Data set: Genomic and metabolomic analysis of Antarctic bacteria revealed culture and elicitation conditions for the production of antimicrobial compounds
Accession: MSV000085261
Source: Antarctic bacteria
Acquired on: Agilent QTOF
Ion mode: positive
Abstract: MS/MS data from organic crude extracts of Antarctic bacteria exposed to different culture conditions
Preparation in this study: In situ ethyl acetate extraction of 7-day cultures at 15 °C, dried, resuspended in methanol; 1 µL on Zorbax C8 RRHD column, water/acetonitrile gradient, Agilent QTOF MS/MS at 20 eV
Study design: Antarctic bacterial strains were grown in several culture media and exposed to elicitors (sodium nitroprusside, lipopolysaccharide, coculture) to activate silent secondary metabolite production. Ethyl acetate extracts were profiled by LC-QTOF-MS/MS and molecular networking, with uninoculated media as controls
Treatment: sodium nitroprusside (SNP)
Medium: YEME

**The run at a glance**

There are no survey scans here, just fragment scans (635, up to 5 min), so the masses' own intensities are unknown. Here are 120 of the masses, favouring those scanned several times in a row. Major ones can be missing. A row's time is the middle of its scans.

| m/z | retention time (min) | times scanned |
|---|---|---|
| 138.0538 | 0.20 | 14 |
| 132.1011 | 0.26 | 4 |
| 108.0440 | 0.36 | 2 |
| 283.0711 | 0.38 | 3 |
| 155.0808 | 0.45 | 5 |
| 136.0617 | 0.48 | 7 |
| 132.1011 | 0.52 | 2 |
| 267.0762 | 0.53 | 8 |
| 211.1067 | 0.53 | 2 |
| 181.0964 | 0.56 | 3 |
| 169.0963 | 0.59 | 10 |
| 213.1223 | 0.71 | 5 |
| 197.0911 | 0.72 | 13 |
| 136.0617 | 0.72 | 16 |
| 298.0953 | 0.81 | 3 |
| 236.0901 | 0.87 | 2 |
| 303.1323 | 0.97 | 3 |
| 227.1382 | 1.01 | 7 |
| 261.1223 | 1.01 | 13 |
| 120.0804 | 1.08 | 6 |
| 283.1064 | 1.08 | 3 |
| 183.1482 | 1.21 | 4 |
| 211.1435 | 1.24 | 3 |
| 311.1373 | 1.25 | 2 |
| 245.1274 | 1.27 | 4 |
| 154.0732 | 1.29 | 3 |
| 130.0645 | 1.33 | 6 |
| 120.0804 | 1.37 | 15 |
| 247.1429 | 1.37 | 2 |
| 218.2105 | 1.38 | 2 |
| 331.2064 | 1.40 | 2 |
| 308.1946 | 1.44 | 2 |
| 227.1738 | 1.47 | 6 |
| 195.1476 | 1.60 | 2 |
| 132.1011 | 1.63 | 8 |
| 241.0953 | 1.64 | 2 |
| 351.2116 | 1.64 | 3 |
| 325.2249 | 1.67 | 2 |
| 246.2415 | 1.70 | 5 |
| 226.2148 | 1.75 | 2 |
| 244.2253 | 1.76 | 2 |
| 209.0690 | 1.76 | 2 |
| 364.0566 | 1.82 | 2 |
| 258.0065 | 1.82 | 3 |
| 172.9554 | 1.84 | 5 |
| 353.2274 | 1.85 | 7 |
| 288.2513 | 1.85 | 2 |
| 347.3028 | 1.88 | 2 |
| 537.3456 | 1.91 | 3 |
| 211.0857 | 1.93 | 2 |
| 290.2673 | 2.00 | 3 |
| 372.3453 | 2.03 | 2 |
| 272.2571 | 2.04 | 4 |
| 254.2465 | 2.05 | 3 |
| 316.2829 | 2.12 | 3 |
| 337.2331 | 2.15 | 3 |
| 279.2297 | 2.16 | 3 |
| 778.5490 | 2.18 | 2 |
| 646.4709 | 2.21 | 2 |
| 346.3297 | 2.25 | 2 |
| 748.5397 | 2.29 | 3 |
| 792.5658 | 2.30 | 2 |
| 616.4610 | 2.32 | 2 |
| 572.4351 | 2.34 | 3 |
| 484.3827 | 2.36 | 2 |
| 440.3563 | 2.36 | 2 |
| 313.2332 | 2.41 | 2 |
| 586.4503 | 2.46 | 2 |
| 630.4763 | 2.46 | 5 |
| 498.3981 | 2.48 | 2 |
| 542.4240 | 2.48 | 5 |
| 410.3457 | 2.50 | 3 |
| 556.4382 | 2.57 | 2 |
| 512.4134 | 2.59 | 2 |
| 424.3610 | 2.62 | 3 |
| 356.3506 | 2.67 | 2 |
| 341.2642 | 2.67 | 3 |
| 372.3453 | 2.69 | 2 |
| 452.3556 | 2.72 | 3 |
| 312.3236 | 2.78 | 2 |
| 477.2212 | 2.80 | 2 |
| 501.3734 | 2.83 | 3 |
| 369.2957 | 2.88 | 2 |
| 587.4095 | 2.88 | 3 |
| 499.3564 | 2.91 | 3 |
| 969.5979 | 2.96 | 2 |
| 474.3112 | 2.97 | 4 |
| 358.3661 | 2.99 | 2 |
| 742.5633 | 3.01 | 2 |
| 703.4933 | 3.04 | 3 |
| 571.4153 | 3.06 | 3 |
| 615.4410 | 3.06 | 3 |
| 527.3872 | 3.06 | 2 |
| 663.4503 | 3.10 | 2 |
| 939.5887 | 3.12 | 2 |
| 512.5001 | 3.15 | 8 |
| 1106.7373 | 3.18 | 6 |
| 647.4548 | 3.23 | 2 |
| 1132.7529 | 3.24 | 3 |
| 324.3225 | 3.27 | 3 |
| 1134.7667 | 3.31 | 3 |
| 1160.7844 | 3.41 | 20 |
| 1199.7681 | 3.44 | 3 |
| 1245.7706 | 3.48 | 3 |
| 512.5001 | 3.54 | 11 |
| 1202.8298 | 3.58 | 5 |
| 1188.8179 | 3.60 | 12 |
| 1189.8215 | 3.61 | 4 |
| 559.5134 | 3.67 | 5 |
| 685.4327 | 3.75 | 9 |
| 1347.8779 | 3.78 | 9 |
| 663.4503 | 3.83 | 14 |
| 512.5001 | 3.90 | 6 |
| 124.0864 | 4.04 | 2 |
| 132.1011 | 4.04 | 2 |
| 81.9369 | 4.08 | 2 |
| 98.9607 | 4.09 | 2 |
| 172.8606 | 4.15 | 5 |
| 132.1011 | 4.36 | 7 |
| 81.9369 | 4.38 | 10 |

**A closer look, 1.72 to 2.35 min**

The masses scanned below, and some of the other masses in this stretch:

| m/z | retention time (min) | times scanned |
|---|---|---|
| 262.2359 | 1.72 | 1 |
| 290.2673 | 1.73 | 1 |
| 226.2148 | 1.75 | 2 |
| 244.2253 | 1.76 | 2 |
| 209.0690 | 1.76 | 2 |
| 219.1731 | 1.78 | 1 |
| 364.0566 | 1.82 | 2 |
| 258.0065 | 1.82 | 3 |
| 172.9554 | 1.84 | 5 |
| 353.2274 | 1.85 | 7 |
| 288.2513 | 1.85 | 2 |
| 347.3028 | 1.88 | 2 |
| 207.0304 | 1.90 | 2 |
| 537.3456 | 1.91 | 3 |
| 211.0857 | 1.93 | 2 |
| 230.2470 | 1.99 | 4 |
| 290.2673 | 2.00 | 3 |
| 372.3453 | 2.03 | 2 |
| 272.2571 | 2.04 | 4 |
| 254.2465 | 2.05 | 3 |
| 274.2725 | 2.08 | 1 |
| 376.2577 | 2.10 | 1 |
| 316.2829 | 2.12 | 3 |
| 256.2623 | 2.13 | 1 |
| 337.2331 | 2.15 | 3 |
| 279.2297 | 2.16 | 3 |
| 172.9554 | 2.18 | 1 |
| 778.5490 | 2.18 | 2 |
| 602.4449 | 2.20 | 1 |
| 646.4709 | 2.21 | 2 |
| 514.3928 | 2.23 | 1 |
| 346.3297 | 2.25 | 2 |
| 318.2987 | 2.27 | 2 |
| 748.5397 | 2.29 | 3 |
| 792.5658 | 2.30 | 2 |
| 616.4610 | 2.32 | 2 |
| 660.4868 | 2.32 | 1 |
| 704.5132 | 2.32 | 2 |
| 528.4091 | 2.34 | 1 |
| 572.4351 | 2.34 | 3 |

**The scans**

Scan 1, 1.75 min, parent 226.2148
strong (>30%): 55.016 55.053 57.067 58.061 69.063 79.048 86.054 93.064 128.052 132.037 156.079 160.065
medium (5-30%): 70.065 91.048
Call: Ion formula probably C14H28NO+. Much of the strong signal is not assigned to this ion.

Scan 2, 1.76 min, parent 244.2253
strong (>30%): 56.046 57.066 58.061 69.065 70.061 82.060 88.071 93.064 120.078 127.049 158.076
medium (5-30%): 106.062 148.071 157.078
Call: Ion formula probably C14H30NO2+. Much of the strong signal is not assigned to this ion.

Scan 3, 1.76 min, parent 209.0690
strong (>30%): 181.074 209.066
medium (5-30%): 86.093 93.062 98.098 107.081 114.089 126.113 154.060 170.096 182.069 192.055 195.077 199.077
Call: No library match. Formula: undetermined. Losses from the precursor: CO to 181.074.

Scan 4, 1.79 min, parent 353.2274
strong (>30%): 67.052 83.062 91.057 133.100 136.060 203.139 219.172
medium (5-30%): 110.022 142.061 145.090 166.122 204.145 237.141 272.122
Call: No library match. Formula: undetermined.

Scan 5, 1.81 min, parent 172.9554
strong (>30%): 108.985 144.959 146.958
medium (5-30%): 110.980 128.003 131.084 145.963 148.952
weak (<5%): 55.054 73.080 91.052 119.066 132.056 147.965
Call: Reads as inorganic or metal-containing ion. Confidence 0.80.

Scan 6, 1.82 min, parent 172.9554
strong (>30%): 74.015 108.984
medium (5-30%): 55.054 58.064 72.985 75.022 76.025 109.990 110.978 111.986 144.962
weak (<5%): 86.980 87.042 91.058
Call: Ion formula probably C7H3Cl2O+. Confidence 0.60.
Chance of each structure for C7H4Cl2O2 [M+H-H2O]+:
  0.45 2,6-dichlorobenzoic acid, O=C(O)c1c(Cl)cccc1Cl
  0.55 something else

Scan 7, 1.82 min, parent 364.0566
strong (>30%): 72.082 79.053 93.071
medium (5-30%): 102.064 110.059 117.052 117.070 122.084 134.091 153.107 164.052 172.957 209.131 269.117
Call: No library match. Formula: undetermined. Fragments with one fitting formula: 93.071 C7H9+, 72.082 C4H10N+.

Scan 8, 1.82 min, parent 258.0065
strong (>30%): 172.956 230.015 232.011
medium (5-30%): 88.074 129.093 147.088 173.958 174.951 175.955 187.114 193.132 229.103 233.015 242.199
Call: Ion formula probably C11H10Cl2NO2+. Much of the strong signal is not assigned to this ion.

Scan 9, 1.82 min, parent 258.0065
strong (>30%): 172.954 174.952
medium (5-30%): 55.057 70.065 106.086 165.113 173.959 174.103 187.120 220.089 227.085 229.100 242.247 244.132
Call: Ion formula probably C11H10Cl2NO2+. This scan alone may not settle the call. Much of the strong signal is not assigned to this ion.

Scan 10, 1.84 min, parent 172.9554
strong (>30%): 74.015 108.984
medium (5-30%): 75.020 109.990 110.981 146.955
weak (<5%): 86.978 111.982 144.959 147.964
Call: Ion formula probably C7H3Cl2O+. Confidence 0.60.
Chance of each structure for C7H4Cl2O2 [M+H-H2O]+:
  0.45 2,6-dichlorobenzoic acid, O=C(O)c1c(Cl)cccc1Cl
  0.55 something else

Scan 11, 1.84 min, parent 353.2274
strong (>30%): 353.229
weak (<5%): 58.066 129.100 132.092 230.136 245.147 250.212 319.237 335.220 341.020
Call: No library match. Formula: undetermined. Fragments with one fitting formula: 58.066 C3H8N+.

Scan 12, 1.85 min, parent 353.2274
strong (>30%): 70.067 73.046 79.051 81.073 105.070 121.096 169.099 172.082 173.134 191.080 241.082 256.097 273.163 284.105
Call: Ion formula probably C18H34NaO5+. This scan alone may not settle the call. Much of the strong signal is not assigned to this ion.

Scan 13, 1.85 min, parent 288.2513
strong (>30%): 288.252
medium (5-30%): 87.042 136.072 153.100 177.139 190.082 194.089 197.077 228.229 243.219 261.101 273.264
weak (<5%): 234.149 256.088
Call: Ion formula C16H34NO3+; adduct and structure open. This scan alone may not settle the call.

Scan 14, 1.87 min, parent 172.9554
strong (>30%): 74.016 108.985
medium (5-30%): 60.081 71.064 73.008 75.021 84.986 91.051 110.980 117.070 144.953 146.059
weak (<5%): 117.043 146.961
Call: Ion formula probably C7H3Cl2O+. May be an in-source fragment. Confidence 0.66.

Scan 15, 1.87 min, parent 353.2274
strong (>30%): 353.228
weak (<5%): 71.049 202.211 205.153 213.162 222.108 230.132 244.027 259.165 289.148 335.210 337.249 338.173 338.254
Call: Ion formula probably C18H34NaO5+. This scan alone may not settle the call.

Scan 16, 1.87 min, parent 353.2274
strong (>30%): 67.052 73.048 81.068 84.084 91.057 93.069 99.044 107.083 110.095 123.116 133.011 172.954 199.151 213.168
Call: Ion formula probably C18H34NaO5+. This scan alone may not settle the call.

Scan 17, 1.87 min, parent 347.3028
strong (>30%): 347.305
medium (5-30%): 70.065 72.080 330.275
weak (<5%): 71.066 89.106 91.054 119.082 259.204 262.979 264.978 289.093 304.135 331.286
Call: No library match. Formula: undetermined. Losses from the precursor: NH3 to 330.275. Fragments with one fitting formula: 91.054 C7H7+, 89.106 C4H13N2+, 72.080 C4H10N+, 70.065 C4H8N+. Commonly read as 91.054 (benzyl or tropylium), 70.065 (proline immonium), though other structures fit.

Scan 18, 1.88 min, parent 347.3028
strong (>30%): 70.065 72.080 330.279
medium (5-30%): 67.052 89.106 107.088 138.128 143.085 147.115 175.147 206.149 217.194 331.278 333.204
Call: Assigned product ions: 330.279 C22H36NO+, 217.194 C16H25+, 138.128 C9H16N+, 89.106 C4H13N2+, 72.080 C4H10N+, 70.065 C4H8N+. Ion formula probably C22H39N2O+. Confidence 0.59.

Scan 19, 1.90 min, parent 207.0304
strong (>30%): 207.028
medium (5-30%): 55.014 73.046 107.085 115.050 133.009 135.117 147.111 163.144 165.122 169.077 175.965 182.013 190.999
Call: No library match. Formula: undetermined.

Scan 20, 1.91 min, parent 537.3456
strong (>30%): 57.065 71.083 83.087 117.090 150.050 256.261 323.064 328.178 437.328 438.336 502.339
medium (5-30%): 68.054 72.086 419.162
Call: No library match. Formula: undetermined.

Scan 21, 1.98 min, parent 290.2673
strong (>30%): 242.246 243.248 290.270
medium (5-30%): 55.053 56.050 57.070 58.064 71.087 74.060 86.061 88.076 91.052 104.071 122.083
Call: C16H36NO3+; most likely C16H35NO3 as [M+H]+. No structure assigned. Confidence 0.88.
Chance of each structure for C16H35NO3 [M+H]+:
  0.49 N,N-bis(2-hydroxyethyl)dodecan-1-amine oxide, CCCCCCCCCCCC[N+]([O-])(CCO)CCO
  0.51 something else

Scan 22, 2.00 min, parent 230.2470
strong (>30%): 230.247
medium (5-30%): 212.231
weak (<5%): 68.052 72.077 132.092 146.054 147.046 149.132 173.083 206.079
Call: Ion formula probably C14H32NO+.

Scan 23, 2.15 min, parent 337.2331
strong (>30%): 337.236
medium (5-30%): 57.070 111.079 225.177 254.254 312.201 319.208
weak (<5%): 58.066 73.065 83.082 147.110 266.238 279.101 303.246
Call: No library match. Formula: undetermined. Losses from the precursor: H2S to 303.246. Fragments with one fitting formula: 58.066 C3H8N+, 57.070 C4H9+.

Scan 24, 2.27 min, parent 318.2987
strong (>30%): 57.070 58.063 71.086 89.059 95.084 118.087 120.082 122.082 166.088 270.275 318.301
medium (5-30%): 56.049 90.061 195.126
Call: Ion formula probably C18H40NO3+. Confidence 0.86.

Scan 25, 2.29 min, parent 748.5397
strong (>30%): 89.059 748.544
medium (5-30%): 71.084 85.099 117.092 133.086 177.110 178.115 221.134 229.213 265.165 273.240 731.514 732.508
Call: Fragments: 731.514 C36H75O14+, 229.213 C14H29O2+, 177.110 C8H17O4+, 133.086 C6H13O3+, 89.059 C4H9O2+, 71.084 C5H11+. Ion formula probably C36H78NO14+. Confidence 0.75.

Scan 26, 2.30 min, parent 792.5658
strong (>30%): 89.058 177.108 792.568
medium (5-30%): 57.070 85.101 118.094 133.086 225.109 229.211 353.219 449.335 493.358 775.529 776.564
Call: Ion formula probably C38H82NO15+.

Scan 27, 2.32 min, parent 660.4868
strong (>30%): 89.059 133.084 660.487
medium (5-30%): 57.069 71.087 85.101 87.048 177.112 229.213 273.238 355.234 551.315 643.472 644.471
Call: C32H70NO12+; most likely C32H66O12 as [M+NH4]+. No structure assigned. Confidence 0.75.
Chance of each structure for C32H66O12 [M+NH4]+:
  0.38 CCCCCCCCCCOCCOCCOCCOCCOCCOCCOCCOCCOCCOCCOCCO
  0.07 CCCCCCCCOCCCCOCCOCCOCCOCCOCCOCCOCCOCCOCCOCCO
  0.03 CC(C)CCCCCCCOCCOCCOCCOCCOCCOCCOCCOCCOCCOCCOCCO
  0.03 CCCCCCCCOCC(CC)OCCOCCOCCOCCOCCOCCOCCOCCOCCOCCO
  0.49 something else

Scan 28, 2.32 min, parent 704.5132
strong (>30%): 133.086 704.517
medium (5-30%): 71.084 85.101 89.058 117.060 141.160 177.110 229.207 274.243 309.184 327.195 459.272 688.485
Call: C34H74NO13+; most likely C34H70O13 as [M+NH4]+. No structure assigned. Confidence 0.75. Class: Organooxygen compounds.
Chance of each structure for C34H70O13 [M+NH4]+:
  0.48 CCCCCCCCCCOCCOCCOCCOCCOCCOCCOCCOCCOCCOCCOCCOCCO
  0.52 something else

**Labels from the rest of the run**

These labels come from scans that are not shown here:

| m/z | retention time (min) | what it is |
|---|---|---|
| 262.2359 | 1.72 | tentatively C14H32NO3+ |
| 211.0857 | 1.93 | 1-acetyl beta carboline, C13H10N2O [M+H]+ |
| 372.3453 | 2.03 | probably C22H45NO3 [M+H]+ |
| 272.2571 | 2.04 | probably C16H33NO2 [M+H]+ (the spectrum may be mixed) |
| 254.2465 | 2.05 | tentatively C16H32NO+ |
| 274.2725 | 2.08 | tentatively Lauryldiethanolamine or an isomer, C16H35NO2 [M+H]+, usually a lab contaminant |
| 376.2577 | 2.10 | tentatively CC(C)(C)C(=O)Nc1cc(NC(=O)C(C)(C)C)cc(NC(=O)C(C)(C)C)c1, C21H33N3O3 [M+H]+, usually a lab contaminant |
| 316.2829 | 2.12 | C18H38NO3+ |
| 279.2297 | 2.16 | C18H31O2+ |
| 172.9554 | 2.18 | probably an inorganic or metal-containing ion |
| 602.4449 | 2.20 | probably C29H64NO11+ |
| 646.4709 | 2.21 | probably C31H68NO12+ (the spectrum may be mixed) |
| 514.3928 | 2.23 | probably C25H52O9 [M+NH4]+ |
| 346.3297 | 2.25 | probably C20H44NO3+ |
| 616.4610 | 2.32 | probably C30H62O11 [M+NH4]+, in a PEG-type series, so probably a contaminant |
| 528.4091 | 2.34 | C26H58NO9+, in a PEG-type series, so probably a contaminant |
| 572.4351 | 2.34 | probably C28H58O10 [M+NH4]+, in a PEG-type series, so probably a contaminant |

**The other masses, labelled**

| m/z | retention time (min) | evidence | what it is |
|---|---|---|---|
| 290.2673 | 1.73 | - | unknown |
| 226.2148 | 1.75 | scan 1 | tentatively C14H28NO+ (the spectrum may be mixed) |
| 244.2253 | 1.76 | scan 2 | tentatively C14H30NO2+ (the spectrum may be mixed) |
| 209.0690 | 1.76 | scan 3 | unknown |
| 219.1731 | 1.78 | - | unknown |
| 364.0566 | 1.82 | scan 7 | unknown |
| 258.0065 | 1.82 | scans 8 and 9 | tentatively C11H10Cl2NO2+ (the spectrum may be mixed) |
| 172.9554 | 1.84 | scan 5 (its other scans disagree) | probably an inorganic or metal-containing ion |
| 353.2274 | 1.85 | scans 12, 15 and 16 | tentatively C18H34NaO5+ (the spectrum may be mixed) |
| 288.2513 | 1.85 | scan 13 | probably C16H34NO3+ |
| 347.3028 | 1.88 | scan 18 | tentatively C22H39N2O+ |
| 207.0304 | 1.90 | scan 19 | unknown |
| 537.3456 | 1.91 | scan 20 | unknown |
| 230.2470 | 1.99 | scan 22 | tentatively C14H32NO+ |
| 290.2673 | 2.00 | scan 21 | probably C16H35NO3 [M+H]+ |
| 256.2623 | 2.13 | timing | probably [M+H-H2O]+ of the molecule that gives 274.2725 (tentatively Lauryldiethanolamine or an isomer), usually a lab contaminant |
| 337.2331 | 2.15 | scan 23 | unknown |
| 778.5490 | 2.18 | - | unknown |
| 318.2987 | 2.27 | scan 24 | tentatively C18H40NO3+ |
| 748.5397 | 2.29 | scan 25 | tentatively C36H78NO14+, in a PEG-type series, so probably a contaminant |
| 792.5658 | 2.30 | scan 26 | tentatively C38H82NO15+, in a PEG-type series, so probably a contaminant |
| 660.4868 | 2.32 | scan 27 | probably C32H66O12 [M+NH4]+, in a PEG-type series, so probably a contaminant |
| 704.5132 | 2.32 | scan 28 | probably C34H70O13 [M+NH4]+, in a PEG-type series, so probably a contaminant |

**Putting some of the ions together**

- At 2.08 min, 2 masses probably come from one molecule, tentatively Lauryldiethanolamine or an isomer (C16H35NO2), usually a lab contaminant: 274.2725 [M+H]+ and 256.2623 [M+H-H2O]+.